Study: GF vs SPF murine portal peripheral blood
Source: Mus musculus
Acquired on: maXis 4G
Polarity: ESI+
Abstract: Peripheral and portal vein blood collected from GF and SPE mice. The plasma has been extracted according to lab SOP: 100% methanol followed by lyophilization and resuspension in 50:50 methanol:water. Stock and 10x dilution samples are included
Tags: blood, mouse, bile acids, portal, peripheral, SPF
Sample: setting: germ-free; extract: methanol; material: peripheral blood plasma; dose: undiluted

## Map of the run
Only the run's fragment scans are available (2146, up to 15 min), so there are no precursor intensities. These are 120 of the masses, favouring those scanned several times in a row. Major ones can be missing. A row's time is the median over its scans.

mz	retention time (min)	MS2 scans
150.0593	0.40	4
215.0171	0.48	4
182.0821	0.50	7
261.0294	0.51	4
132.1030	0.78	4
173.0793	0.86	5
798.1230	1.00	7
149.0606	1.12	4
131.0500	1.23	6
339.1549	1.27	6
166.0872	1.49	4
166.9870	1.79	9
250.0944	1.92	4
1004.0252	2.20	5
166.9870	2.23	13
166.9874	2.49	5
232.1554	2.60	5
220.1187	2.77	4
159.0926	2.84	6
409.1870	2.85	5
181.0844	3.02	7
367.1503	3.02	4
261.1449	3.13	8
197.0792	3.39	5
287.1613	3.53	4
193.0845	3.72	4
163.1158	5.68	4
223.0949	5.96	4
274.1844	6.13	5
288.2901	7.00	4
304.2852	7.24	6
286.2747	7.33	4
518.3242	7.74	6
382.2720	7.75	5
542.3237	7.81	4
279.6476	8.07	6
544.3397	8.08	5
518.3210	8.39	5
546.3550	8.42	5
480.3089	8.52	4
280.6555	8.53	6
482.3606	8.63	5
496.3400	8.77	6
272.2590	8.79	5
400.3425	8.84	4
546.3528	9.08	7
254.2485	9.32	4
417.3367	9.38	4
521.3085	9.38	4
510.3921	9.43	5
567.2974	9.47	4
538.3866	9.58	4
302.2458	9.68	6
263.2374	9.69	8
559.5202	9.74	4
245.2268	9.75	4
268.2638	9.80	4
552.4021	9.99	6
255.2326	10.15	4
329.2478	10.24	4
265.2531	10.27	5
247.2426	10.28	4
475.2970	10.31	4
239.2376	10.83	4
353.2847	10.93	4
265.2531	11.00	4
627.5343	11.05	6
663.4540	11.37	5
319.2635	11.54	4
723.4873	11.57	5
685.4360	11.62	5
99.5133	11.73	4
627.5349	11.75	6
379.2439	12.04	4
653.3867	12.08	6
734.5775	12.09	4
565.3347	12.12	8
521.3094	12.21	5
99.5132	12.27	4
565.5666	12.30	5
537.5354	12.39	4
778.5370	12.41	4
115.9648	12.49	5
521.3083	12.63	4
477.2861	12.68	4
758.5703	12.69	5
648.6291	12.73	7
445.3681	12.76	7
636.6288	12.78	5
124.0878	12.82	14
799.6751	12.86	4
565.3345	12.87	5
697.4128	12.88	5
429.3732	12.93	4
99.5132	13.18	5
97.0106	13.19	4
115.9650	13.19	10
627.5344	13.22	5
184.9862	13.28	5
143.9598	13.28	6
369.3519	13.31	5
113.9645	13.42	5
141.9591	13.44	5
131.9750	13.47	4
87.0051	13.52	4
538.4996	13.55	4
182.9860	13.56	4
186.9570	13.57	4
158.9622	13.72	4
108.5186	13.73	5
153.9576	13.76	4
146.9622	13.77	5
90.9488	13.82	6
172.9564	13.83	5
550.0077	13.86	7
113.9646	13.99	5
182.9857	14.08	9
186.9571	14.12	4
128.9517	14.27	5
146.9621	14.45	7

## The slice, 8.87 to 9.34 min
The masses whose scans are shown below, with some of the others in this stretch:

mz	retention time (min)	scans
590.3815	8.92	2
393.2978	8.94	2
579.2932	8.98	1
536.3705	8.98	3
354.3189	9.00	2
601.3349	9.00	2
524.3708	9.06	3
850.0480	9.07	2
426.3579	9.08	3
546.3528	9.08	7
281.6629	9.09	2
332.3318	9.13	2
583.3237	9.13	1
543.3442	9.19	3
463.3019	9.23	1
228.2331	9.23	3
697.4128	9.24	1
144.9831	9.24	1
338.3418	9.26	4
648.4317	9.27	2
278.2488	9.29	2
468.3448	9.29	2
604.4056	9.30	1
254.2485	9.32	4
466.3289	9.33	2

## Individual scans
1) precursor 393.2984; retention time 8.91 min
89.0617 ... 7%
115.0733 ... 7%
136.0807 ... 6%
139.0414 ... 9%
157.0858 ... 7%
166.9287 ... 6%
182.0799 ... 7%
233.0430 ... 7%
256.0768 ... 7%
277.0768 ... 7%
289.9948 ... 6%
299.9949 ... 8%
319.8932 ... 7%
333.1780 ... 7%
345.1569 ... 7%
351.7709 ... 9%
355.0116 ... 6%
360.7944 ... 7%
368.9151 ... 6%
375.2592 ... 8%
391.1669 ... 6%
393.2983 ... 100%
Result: Best ion formula, uncertain: C22H42NaO4+. This ion alone may not settle the call.

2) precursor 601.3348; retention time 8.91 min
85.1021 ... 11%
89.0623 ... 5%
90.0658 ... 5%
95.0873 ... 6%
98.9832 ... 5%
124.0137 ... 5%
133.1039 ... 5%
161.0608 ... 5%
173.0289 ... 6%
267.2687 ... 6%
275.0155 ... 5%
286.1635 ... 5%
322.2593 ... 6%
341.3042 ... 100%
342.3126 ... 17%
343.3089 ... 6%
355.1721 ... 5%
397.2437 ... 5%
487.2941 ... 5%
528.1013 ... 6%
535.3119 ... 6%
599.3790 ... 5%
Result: Probably LPI 18:0, C27H53O12P, as [M+H]+.
Peak formulas, by exact mass: 487.2941 C25H43O9+ | 397.2437 C18H37O9+ | 341.3042 C21H41O3+ | 267.2687 C18H35O+ | 161.0608 C10H9O2+ | 95.0873 C7H11+ | 85.1021 C6H13+

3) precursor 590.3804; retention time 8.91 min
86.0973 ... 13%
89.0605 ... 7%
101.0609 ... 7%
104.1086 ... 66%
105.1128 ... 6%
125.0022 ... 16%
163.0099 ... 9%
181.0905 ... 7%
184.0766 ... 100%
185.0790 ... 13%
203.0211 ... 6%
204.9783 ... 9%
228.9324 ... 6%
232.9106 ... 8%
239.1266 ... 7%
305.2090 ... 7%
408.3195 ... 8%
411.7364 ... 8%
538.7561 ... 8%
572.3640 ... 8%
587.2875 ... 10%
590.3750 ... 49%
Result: A weak lead: PC 22:2, C30H56NO8P, [M+H]+.
Peak formulas, by exact mass: 184.0766 C12H10NO+ | 104.1086 C5H14NO+ | 101.0609 C5H9O2+ | 86.0973 C5H12N+

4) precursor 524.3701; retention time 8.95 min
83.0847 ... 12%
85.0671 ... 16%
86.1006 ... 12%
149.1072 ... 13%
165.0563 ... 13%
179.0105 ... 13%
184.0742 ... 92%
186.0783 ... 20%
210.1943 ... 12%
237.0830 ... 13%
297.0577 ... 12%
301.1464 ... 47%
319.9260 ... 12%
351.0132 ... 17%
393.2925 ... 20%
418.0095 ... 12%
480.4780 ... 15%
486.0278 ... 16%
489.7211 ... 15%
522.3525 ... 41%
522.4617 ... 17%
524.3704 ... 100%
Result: The ion is C26H55NO7P+. This scan alone may not settle the call.

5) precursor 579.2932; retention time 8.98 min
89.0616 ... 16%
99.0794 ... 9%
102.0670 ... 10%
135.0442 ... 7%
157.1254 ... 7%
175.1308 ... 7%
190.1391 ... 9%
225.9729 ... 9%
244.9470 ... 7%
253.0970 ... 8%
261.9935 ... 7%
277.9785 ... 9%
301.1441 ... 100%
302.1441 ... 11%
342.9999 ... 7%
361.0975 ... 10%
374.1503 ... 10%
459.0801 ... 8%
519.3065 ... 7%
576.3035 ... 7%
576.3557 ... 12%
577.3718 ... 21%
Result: Best ion formula, uncertain: C32H44NaO8+.
Peak formulas, by exact mass: 135.0442 C8H7O2+

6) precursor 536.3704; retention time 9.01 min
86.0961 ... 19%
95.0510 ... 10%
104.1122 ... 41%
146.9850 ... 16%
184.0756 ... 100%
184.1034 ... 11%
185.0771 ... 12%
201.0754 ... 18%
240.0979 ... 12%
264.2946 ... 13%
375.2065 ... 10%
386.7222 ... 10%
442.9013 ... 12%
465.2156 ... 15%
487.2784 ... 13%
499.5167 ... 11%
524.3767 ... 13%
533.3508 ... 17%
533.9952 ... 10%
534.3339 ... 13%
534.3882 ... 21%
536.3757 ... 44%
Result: The ion is C27H55NO7P+.

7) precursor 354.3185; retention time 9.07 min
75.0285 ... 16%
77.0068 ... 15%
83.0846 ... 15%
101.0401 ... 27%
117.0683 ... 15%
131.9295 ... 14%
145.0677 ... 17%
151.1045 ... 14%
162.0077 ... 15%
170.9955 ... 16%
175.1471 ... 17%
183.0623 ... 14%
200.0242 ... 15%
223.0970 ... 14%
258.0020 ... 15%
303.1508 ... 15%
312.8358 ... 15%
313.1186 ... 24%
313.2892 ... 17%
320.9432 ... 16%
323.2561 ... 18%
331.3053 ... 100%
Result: By mass alone: 101.0401 C8H5+, 83.0846 C6H11+. No confident formula. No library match.

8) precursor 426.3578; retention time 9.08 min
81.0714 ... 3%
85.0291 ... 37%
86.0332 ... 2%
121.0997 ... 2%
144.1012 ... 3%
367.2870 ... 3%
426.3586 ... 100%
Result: CAR 18:1, C25H47NO4, [M+H]+; acylcarnitine by its class-specific fragments.
Peak formulas, by exact mass: 426.3586 precursor | 367.2870 C22H39O4+ | 144.1012 C7H14NO2+ | 85.0291 C4H5O2+ | 81.0714 C6H9+

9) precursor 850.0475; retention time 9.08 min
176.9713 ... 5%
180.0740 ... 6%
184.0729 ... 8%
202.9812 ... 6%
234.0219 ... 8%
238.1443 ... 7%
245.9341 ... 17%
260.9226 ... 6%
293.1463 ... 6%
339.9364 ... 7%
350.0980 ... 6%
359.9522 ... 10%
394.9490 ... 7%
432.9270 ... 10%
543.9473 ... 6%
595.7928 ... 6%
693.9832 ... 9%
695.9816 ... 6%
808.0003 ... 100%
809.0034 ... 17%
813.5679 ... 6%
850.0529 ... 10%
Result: Precursor loses C3H6 to 808.0003. No confident formula. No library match.

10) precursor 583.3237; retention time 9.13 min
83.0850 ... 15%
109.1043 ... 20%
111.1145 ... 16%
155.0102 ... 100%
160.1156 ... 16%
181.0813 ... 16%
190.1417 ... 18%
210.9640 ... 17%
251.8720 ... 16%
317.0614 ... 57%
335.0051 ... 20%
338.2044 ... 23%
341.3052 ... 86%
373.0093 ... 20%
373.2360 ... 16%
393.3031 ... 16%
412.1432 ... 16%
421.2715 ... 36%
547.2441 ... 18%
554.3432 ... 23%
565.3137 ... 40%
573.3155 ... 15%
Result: Best ion formula, uncertain: C27H52O11P+. This scan alone may not settle the call.

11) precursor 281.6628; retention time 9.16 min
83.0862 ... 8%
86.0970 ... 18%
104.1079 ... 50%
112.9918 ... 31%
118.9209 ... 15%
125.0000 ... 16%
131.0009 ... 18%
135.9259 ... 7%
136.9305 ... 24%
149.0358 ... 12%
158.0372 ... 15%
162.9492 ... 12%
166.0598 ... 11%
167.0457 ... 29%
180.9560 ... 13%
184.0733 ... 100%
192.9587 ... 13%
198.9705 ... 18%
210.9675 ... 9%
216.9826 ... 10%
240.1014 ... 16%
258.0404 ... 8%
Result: No confident formula. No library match.

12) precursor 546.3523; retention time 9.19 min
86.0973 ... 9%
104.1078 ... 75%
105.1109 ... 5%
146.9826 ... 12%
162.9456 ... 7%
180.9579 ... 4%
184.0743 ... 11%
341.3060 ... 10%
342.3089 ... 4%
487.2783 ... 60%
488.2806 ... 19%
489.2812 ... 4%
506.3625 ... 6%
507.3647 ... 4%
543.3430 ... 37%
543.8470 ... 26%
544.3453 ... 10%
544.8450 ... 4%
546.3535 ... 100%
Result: A weak lead: LPC 18:0, C26H54NO7P, [M+Na]+.
Peak formulas, by exact mass: 546.3535 precursor | 487.2783 C23H45NaO7P+ | 341.3060 C21H41O3+ | 146.9826 C2H5NaO4P+ | 104.1078 C5H14NO+ | 86.0973 C5H12N+

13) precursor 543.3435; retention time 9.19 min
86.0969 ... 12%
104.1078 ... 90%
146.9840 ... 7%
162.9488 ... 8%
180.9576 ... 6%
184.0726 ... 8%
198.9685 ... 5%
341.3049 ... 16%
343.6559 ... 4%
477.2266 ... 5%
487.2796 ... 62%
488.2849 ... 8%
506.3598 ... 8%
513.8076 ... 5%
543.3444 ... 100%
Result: Precursor loses C4H8 to 487.2796. By mass alone: 104.1078 C5H14NO+, 86.0969 C5H12N+. Often a marker: 104.1078 (choline); isomers are possible. No confident formula. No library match.

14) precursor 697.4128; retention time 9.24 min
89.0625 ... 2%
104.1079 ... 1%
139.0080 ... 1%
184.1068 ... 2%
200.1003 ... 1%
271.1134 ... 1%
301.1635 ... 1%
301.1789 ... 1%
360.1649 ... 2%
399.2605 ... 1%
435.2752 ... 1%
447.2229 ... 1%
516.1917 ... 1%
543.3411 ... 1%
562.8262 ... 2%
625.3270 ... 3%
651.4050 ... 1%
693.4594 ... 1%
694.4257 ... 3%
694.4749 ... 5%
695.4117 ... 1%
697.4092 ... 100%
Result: Best ion formula, uncertain: C35H63NaO10P+. This ion alone may not settle the call.

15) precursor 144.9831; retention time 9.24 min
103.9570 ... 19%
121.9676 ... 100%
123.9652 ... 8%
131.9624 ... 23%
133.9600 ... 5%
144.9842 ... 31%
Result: Likely inorganic or metal-containing ion. This scan alone may not settle the call.

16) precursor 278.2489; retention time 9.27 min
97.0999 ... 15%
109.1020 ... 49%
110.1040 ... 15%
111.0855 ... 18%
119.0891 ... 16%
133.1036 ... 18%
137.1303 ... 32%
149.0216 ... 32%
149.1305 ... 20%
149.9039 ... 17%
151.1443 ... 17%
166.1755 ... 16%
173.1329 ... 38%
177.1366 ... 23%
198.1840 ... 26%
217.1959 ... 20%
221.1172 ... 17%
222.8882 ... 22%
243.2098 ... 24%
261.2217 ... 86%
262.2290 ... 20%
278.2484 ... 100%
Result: Best ion formula, uncertain: C18H32NO+. Some main peaks are unassigned, so the spectrum may be mixed.

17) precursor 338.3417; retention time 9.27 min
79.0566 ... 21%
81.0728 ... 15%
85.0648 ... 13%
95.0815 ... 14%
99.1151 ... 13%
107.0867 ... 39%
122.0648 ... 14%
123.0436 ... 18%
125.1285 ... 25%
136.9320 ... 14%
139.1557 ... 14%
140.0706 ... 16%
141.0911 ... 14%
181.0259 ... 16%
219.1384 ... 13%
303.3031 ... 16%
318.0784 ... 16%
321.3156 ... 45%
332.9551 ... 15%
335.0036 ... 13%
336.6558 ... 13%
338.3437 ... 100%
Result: Best ion formula, uncertain: C22H44NO+. Some main peaks are unassigned, so the spectrum may be mixed.

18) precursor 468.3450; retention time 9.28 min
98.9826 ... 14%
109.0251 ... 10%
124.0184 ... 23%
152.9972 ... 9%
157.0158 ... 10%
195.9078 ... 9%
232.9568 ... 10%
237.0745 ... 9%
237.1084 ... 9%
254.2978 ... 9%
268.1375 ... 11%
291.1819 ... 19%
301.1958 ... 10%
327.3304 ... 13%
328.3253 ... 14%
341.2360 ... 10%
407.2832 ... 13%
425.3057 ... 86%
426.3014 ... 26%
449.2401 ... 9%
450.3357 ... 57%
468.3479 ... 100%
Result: Probably LPE O-18:0, C23H50NO6P, as [M+H]+. This scan alone may not settle the call.
Peak formulas, by exact mass: 468.3479 precursor | 450.3357 C23H49NO5P+ | 426.3014 C20H45NO6P+ | 425.3057 C21H46O6P+ | 328.3253 C20H42NO2+ | 327.3304 C21H43O2+

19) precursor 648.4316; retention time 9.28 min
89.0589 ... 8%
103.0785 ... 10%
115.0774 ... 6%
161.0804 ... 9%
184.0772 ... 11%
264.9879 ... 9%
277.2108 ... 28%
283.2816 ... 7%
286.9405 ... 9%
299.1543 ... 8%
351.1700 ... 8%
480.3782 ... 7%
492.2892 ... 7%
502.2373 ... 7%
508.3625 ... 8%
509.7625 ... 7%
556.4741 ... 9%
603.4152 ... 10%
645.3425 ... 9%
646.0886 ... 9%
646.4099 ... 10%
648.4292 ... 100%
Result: Precursor loses CH3NO to 603.4152. By mass alone: 115.0774 C6H11O2+, 89.0589 C4H9O2+. Often a marker: 89.0589 (polyethylene glycol unit); isomers are possible. No confident formula. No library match.

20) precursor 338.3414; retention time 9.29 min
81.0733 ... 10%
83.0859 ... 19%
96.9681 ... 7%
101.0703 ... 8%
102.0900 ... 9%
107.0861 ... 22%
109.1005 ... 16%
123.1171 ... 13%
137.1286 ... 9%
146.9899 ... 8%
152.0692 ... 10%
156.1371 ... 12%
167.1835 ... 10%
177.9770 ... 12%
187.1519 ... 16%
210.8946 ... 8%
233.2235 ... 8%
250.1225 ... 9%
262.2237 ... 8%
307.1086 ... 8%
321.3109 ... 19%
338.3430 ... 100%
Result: The ion is C22H44NO+. This scan alone may not settle the call.

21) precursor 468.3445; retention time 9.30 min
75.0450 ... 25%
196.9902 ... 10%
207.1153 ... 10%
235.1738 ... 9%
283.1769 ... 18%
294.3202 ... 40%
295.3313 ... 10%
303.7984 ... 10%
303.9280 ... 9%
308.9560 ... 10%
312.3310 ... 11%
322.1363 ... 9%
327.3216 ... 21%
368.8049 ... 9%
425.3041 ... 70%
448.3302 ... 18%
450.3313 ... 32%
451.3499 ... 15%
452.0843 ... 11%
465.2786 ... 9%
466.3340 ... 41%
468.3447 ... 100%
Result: The ion is C23H51NO6P+. This scan alone may not settle the call.

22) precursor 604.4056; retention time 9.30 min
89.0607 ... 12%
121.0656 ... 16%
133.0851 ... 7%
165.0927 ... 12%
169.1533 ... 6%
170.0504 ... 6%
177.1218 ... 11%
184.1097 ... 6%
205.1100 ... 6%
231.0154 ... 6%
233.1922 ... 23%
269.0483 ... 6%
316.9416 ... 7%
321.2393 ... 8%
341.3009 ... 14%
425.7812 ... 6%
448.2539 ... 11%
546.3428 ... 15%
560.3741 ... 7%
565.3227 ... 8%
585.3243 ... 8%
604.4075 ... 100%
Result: Best ion formula, uncertain: C31H58NO10+. The call may need more than this one scan.

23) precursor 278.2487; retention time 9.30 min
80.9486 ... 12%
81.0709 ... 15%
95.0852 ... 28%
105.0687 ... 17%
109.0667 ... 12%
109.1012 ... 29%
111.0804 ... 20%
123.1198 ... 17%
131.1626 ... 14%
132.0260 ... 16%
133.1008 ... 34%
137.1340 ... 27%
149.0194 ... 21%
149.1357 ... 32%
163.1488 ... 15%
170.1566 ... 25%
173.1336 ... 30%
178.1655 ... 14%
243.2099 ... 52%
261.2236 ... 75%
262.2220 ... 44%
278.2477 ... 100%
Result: Best ion formula, uncertain: C18H32NO+.

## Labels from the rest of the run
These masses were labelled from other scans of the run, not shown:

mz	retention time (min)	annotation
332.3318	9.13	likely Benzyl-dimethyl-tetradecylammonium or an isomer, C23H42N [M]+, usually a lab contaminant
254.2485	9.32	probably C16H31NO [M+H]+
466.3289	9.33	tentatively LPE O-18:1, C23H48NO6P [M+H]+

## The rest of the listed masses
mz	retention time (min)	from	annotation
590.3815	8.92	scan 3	tentatively PC 22:2, C30H56NO8P [M+H]+
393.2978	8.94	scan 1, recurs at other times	tentatively C22H42NaO4+ (perhaps background, or a peak's tail)
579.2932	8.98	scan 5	tentatively C32H44NaO8+
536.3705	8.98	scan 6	probably C27H55NO7P+
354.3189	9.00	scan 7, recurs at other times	unlabelled (perhaps background, or a peak's tail)
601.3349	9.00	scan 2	likely LPI 18:0, C27H53O12P [M+H]+
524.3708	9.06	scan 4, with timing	probably [M+H]+ of the molecule that gives 546.3528 (tentatively LPC 18:0)
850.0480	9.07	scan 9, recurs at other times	unlabelled (perhaps background, or a peak's tail)
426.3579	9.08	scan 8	CAR 18:1, C25H47NO4 [M+H]+
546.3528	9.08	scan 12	tentatively LPC 18:0, C26H54NO7P [M+Na]+
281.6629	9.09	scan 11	unlabelled
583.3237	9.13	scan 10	tentatively C27H52O11P+
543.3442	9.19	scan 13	unlabelled
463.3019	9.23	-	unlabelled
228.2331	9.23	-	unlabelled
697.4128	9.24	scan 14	tentatively C35H63NaO10P+
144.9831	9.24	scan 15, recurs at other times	probably an inorganic or metal-containing ion (perhaps background, or a peak's tail)
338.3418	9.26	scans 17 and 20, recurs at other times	tentatively C22H44NO+ (the spectrum may be mixed) (perhaps background, or a peak's tail)
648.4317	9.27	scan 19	unlabelled
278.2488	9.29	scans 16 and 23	tentatively C18H32NO+ (the spectrum may be mixed)
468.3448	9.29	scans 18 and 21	likely LPE O-18:0, C23H50NO6P [M+H]+
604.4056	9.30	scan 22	tentatively C31H58NO10+

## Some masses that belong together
- At 9.08 min, 2 masses probably come from one molecule, tentatively LPC 18:0 (C26H54NO7P): 546.3528 [M+Na]+ and 524.3708 [M+H]+.